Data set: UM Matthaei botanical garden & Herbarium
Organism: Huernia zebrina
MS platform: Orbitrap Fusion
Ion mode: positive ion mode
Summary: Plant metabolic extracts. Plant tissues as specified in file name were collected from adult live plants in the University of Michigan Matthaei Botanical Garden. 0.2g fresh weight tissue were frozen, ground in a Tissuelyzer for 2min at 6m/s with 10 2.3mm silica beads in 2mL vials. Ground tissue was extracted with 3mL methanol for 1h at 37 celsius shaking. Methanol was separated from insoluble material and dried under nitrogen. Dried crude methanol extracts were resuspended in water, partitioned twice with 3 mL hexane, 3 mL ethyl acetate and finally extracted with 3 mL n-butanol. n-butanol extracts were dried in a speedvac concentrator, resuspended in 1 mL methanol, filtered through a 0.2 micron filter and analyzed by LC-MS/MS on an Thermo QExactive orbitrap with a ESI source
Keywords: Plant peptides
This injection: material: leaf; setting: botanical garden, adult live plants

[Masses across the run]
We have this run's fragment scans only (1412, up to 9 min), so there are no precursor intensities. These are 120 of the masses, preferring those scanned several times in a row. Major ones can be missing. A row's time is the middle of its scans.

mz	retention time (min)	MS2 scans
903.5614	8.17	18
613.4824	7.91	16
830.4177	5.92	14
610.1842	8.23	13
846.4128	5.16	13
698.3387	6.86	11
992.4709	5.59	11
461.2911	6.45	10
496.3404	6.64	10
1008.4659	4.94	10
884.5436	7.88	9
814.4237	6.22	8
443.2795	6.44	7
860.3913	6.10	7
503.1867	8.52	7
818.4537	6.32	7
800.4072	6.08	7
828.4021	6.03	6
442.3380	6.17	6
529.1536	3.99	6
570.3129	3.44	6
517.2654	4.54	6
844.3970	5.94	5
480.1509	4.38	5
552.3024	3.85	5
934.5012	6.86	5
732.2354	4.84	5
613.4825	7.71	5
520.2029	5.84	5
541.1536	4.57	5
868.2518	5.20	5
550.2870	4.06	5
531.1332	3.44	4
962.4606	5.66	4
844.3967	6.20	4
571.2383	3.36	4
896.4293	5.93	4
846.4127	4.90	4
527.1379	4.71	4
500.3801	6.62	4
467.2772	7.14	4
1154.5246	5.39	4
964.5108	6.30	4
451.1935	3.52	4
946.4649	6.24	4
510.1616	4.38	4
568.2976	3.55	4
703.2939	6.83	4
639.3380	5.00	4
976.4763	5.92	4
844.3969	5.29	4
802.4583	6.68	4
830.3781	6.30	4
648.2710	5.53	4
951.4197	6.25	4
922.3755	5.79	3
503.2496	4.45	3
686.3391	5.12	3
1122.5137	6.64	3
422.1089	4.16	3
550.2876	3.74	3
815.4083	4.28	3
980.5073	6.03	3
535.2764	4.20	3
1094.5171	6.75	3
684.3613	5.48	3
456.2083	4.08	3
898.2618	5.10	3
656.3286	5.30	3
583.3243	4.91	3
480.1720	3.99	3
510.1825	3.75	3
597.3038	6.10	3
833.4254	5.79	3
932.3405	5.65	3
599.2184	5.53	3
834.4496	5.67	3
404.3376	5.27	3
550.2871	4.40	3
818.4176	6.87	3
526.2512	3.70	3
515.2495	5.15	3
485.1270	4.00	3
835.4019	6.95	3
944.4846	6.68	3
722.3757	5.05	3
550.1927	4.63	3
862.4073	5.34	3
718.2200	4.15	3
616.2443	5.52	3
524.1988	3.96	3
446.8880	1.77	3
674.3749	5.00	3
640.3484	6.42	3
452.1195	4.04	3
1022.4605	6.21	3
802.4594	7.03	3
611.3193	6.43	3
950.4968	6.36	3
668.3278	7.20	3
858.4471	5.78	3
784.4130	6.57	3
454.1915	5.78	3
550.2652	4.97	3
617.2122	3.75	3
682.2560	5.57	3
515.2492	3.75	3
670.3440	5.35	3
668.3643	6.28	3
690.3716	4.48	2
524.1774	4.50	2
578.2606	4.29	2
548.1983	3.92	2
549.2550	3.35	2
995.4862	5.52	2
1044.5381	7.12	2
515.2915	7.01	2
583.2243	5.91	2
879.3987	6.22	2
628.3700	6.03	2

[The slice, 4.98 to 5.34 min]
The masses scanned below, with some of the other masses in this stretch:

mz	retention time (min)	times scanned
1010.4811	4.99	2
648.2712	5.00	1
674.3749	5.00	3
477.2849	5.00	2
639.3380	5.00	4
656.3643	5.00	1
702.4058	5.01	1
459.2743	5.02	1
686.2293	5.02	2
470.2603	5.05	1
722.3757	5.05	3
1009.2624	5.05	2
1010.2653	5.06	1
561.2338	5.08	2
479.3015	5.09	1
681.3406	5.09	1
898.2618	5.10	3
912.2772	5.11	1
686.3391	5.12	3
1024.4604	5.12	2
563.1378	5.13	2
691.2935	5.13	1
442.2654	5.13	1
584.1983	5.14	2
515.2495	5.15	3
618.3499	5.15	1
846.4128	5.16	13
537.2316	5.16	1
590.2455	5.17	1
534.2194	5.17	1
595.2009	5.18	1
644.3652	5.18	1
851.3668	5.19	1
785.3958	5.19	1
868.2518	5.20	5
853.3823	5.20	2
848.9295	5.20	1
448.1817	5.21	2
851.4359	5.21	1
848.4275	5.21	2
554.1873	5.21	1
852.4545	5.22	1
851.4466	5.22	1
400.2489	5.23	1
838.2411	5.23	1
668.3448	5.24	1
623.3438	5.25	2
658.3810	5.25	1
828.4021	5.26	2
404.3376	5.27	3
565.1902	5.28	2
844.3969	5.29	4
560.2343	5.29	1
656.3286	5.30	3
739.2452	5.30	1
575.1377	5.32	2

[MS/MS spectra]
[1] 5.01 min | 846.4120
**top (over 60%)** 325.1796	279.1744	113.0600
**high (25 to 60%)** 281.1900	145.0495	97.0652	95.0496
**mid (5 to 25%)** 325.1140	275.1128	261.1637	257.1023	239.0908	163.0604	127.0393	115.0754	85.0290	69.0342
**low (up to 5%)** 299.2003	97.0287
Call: Fragment formulas: 325.1796 C21H25O3+, 279.1744 C20H23O+, 113.0600 C6H9O2+, 97.0652 C6H9O+. Likely formula C40H60O18 ([M+NH4]+, ion C40H64NO18+).

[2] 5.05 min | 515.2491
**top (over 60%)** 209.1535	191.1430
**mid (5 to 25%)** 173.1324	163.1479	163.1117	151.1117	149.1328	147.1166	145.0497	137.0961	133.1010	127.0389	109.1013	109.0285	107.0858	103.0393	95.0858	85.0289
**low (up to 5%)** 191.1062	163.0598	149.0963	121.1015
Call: Losses from the precursor: C12H20O10 to 191.1430. Assigned product ions: 209.1535 C13H21O2+, 191.1430 C13H19O+, 163.1479 C12H19+, 151.1117 C10H15O+, 149.1328 C11H17+, 133.1010 C10H13+. Likely formula C25H38O11 ([M+H]+, ion C25H39O11+). Likely class: Saccharolipids.
Possible structures for C25H38O11 [M+H]+ (probability): CC1=CC(=O)CC(C)(C)C1C=CC(C)OC1OC(CO)C(O)C(OC(=O)CC(C)(O)CC(=O)O)C1O (in silico): 0.06; CC1=CC(=O)CC(C)(C)C1C=CC(C)OC1OC(COC(=O)CC(C)(O)CC(=O)O)C(O)C(O)C1O (in silico): 0.05; not listed: 0.89

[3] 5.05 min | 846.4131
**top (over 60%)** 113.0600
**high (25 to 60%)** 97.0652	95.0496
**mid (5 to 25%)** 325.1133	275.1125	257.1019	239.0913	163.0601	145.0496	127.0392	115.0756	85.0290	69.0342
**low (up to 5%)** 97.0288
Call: Assigned product ions: 113.0600 C6H9O2+, 97.0652 C6H9O+, 95.0496 C6H7O+. Likely formula C40H60O18 ([M+NH4]+, ion C40H64NO18+).

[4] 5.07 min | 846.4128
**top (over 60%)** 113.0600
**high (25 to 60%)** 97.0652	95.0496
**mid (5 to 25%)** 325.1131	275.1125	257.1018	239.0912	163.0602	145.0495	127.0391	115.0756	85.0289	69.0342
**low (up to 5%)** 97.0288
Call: Likely formula C40H60O18 ([M+NH4]+, ion C40H64NO18+).

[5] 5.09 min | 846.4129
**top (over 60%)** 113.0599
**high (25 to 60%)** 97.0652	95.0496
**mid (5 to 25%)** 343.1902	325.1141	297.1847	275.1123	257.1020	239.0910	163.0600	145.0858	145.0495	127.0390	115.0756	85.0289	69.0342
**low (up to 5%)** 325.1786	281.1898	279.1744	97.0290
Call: Likely formula C40H60O18 ([M+NH4]+, ion C40H64NO18+).

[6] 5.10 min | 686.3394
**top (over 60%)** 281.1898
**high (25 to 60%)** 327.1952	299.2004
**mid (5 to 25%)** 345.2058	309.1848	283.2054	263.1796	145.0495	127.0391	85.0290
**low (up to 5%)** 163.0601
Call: Likely formula C33H48O14 ([M+NH4]+, ion C33H52NO14+).

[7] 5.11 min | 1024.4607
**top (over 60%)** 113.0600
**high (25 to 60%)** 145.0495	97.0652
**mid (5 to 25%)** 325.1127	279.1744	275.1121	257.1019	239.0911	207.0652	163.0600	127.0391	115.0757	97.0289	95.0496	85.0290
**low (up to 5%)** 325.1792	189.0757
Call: By mass alone: 115.0757 C6H11O2+, 113.0600 C6H9O2+, 97.0652 C6H9O+, 95.0496 C6H7O+, 85.0290 C4H5O2+. No confident formula. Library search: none.

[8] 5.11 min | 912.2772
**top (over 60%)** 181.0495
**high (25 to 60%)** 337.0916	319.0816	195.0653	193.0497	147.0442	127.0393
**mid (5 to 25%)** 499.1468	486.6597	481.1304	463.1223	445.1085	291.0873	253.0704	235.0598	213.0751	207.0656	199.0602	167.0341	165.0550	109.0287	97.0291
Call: By mass alone: 109.0287 C6H5O2+, 97.0291 C5H5O2+. No confident formula. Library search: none.

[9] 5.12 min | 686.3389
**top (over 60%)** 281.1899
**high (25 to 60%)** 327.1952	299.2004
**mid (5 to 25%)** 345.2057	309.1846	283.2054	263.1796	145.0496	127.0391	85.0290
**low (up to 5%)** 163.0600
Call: Likely formula C33H48O14 ([M+NH4]+, ion C33H52NO14+).

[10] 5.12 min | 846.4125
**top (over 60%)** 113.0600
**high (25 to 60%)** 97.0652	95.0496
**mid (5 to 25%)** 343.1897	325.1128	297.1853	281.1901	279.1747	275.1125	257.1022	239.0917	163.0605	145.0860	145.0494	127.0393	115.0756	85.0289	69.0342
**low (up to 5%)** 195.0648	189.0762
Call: Likely formula C40H60O18 ([M+NH4]+, ion C40H64NO18+).

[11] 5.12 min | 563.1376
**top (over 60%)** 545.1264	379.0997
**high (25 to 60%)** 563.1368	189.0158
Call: Assigned product ions: 545.1264 C24H26NaO13+, 379.0997 C16H20NaO9+, 189.0158 C8H6NaO4+. Likely formula C24H28O14 ([M+Na]+, ion C24H28NaO14+).

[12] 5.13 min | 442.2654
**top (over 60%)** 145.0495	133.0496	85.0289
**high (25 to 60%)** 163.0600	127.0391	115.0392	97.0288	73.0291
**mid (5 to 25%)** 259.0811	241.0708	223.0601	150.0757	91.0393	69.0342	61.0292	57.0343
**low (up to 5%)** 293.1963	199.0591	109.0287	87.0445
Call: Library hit: 2-octoxy-6-[[(2S,3R,4S,5R)-3,4,5-trihydroxyoxan-2-yl]oxymethyl]oxane-3,4,5-triol; C19H36O10; [M+NH4]+; CCCCCCCCOC1OC(COC2OCC(O)C(O)C2O)C(O)C(O)C1O. Isomers are not excluded.

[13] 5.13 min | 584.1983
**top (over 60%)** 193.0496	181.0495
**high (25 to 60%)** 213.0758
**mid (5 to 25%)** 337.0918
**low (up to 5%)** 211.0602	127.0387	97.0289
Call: Likely formula C26H30O14 ([M+NH4]+, ion C26H34NO14+).

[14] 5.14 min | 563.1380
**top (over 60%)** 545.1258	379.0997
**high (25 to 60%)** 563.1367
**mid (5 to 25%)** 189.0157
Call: Likely formula C24H28O14 ([M+Na]+, ion C24H28NaO14+).

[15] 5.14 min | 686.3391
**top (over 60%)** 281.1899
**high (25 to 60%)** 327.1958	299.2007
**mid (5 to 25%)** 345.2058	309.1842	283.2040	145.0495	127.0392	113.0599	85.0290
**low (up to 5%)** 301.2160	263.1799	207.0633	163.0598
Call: Fragment formulas: 327.1958 C21H27O3+, 309.1842 C21H25O2+, 299.2007 C20H27O2+, 281.1899 C20H25O+. Likely formula C33H48O14 ([M+NH4]+, ion C33H52NO14+).

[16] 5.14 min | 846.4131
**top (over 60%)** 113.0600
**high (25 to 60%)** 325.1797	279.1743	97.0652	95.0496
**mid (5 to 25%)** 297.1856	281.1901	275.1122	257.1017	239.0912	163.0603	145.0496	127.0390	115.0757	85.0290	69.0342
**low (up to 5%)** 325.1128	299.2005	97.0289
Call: Likely formula C40H60O18 ([M+NH4]+, ion C40H64NO18+).

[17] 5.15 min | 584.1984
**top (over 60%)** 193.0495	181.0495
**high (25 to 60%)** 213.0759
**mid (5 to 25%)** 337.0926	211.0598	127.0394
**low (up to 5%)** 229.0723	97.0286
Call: Likely formula C26H30O14 ([M+NH4]+, ion C26H34NO14+).

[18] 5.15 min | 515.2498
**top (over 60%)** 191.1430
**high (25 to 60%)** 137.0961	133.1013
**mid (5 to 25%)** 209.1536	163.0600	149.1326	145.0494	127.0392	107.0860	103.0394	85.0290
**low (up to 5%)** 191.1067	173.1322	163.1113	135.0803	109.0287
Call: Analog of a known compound (CC1=C(C=CC(C)OC2OC(CO)C(O)C(O)C2OC2OCC(O)(CO)C2O)C(C)(C)CC(=O)C1); mass difference +12.0000, +C. That gives C25H38O11 ([M+H]+). The link is tentative.

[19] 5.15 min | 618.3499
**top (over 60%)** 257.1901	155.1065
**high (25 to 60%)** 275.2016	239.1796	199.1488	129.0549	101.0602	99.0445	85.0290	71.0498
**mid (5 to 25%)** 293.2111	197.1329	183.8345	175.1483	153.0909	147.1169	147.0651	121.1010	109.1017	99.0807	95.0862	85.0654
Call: By mass alone: 129.0549 C6H9O3+, 101.0602 C5H9O2+, 99.0445 C5H7O2+, 85.0290 C4H5O2+, 71.0498 C4H7O+. Candidate ion formulas, none certain: C30H52NO12+, score 0.27. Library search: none.

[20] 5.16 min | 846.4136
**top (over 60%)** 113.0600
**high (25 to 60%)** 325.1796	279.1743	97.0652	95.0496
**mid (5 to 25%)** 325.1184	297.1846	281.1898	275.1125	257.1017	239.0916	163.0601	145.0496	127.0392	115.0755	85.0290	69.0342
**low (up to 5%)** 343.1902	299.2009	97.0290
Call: Likely formula C40H60O18 ([M+NH4]+, ion C40H64NO18+).

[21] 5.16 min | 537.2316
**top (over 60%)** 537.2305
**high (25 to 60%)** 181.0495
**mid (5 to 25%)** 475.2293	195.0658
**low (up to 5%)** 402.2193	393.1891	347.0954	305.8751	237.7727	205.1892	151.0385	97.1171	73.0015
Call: Appears at about the same time as scan 2, and together they fit one molecule, C25H38O11, as [M+H]+ there and [M+Na]+ here. Going by this scan only: Tentative composition C27H37O11+. This scan alone may not settle the call.

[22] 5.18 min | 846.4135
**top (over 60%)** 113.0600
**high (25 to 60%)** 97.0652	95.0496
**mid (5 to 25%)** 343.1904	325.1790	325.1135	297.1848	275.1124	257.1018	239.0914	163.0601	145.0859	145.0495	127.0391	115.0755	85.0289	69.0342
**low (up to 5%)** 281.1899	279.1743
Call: Likely formula C40H60O18 ([M+NH4]+, ion C40H64NO18+).

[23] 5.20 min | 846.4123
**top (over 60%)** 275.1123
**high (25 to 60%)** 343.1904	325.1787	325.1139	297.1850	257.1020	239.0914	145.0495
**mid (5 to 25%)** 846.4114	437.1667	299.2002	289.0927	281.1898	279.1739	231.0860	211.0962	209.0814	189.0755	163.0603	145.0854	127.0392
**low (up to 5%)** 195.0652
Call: Likely formula C40H60O18 ([M+NH4]+, ion C40H64NO18+).
Possible structures for C40H60O18 [M+NH4]+ (probability): COC1CC(OC2CCC3(C)C(=CCC4C(=O)OC5COC6(C)OC=C(CCC43)C56)C2)OC(C)C1OC1OC(COC2OC(CO)C(O)C(O)C2O)C(O)C(O)C1O: 0.14; not listed: 0.86

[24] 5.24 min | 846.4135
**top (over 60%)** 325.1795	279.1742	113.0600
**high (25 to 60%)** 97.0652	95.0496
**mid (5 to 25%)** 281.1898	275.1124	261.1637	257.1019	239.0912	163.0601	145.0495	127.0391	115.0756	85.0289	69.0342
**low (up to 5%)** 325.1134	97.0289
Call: Likely formula C40H60O18 ([M+NH4]+, ion C40H64NO18+).

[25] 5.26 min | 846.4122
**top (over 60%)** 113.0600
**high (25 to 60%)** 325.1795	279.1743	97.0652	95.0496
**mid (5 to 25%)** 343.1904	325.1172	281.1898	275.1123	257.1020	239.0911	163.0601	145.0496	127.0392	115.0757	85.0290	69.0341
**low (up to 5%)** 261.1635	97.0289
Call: Likely formula C40H60O18 ([M+NH4]+, ion C40H64NO18+).

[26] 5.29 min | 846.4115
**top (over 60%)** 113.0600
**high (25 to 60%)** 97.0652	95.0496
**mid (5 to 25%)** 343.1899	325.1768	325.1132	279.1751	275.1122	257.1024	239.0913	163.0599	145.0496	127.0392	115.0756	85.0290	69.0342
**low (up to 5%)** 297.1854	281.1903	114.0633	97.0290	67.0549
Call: Fragment formulas: 113.0600 C6H9O2+, 97.0652 C6H9O+, 95.0496 C6H7O+, 85.0290 C4H5O2+. Likely formula C40H60O18 ([M+NH4]+, ion C40H64NO18+).

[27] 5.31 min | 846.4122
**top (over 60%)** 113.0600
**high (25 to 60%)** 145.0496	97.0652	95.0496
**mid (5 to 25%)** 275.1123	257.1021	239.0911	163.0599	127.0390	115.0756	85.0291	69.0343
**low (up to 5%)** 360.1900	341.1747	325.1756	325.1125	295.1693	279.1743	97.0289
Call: Likely formula C40H60O18 ([M+NH4]+, ion C40H64NO18+).

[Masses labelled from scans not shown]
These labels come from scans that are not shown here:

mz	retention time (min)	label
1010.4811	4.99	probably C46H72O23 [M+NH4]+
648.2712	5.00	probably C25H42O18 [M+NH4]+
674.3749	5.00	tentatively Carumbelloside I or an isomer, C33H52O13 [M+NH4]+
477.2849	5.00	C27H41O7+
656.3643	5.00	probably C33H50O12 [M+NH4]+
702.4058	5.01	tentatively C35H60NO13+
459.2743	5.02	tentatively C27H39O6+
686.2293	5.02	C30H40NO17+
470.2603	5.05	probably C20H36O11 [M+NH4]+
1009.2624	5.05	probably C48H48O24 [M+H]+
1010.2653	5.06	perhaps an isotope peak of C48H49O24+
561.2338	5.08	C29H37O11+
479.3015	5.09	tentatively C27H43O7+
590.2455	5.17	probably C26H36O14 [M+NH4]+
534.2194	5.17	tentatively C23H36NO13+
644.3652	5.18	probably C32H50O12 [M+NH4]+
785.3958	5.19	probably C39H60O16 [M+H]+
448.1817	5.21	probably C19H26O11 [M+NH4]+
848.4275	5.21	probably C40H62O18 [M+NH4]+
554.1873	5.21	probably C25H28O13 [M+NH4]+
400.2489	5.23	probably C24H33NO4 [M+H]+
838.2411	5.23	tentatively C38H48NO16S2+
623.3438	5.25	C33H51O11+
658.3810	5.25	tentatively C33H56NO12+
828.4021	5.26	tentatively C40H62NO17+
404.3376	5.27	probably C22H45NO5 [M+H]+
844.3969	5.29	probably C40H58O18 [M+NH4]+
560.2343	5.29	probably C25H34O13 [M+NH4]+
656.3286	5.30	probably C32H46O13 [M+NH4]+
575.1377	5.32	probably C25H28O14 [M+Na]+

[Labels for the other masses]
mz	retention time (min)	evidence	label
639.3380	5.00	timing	probably [M+H-H2O]+ of the molecule that gives 674.3749 (tentatively Carumbelloside I or an isomer)
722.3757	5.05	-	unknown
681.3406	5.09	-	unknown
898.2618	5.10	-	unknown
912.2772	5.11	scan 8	unknown
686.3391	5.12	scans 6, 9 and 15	probably C33H48O14 [M+NH4]+
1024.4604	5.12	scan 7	unknown
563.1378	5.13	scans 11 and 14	probably C24H28O14 [M+Na]+
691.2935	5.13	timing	probably [M+Na]+ of the molecule that gives 686.3391 (C33H48O14)
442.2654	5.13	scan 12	putatively 2-octoxy-6-[[(2S,3R,4S,5R)-3,4,5-trihydroxyoxan-2-yl]oxymethyl]oxane-3,4,5-triol or an isomer, C19H36O10 [M+NH4]+
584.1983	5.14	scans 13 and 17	probably C26H30O14 [M+NH4]+
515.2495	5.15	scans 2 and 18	probably C25H38O11 [M+H]+
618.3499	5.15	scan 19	unknown
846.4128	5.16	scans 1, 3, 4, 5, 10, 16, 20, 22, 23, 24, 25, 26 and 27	probably C40H60O18 [M+NH4]+
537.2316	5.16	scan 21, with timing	tentatively C27H37O11+, though it may just be [M+Na]+ of the molecule that gives 515.2495 (C25H38O11)
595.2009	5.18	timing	probably [M+Na]+ of the molecule that gives 590.2455 (C26H36O14)
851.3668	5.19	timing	probably [M+Na]+ of the molecule that gives 846.4128 (C40H60O18)
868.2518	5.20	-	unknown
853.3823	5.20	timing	probably [M+Na]+ of the molecule that gives 848.4275 (C40H62O18)
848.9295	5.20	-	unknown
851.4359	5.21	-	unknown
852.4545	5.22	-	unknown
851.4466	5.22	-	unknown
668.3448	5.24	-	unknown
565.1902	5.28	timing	probably [M+Na]+ of the molecule that gives 560.2343 (C25H34O13)
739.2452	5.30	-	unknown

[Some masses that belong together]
- At 5.00 min, 2 masses probably come from one molecule, tentatively Carumbelloside I or an isomer (C33H52O13): 674.3749 [M+NH4]+ and 639.3380 [M+H-H2O]+.
- At 5.12 min, 2 masses probably come from one molecule, C33H48O14: 686.3391 [M+NH4]+ and 691.2935 [M+Na]+.
- At 5.16 min, 2 masses probably come from one molecule, C40H60O18: 846.4128 [M+NH4]+ and 851.3668 [M+Na]+.
- At 5.17 min, 2 masses probably come from one molecule, C26H36O14: 590.2455 [M+NH4]+ and 595.2009 [M+Na]+.
- At 5.21 min, 2 masses probably come from one molecule, C40H62O18: 848.4275 [M+NH4]+ and 853.3823 [M+Na]+.
- At 5.29 min, 2 masses probably come from one molecule, C25H34O13: 560.2343 [M+NH4]+ and 565.1902 [M+Na]+.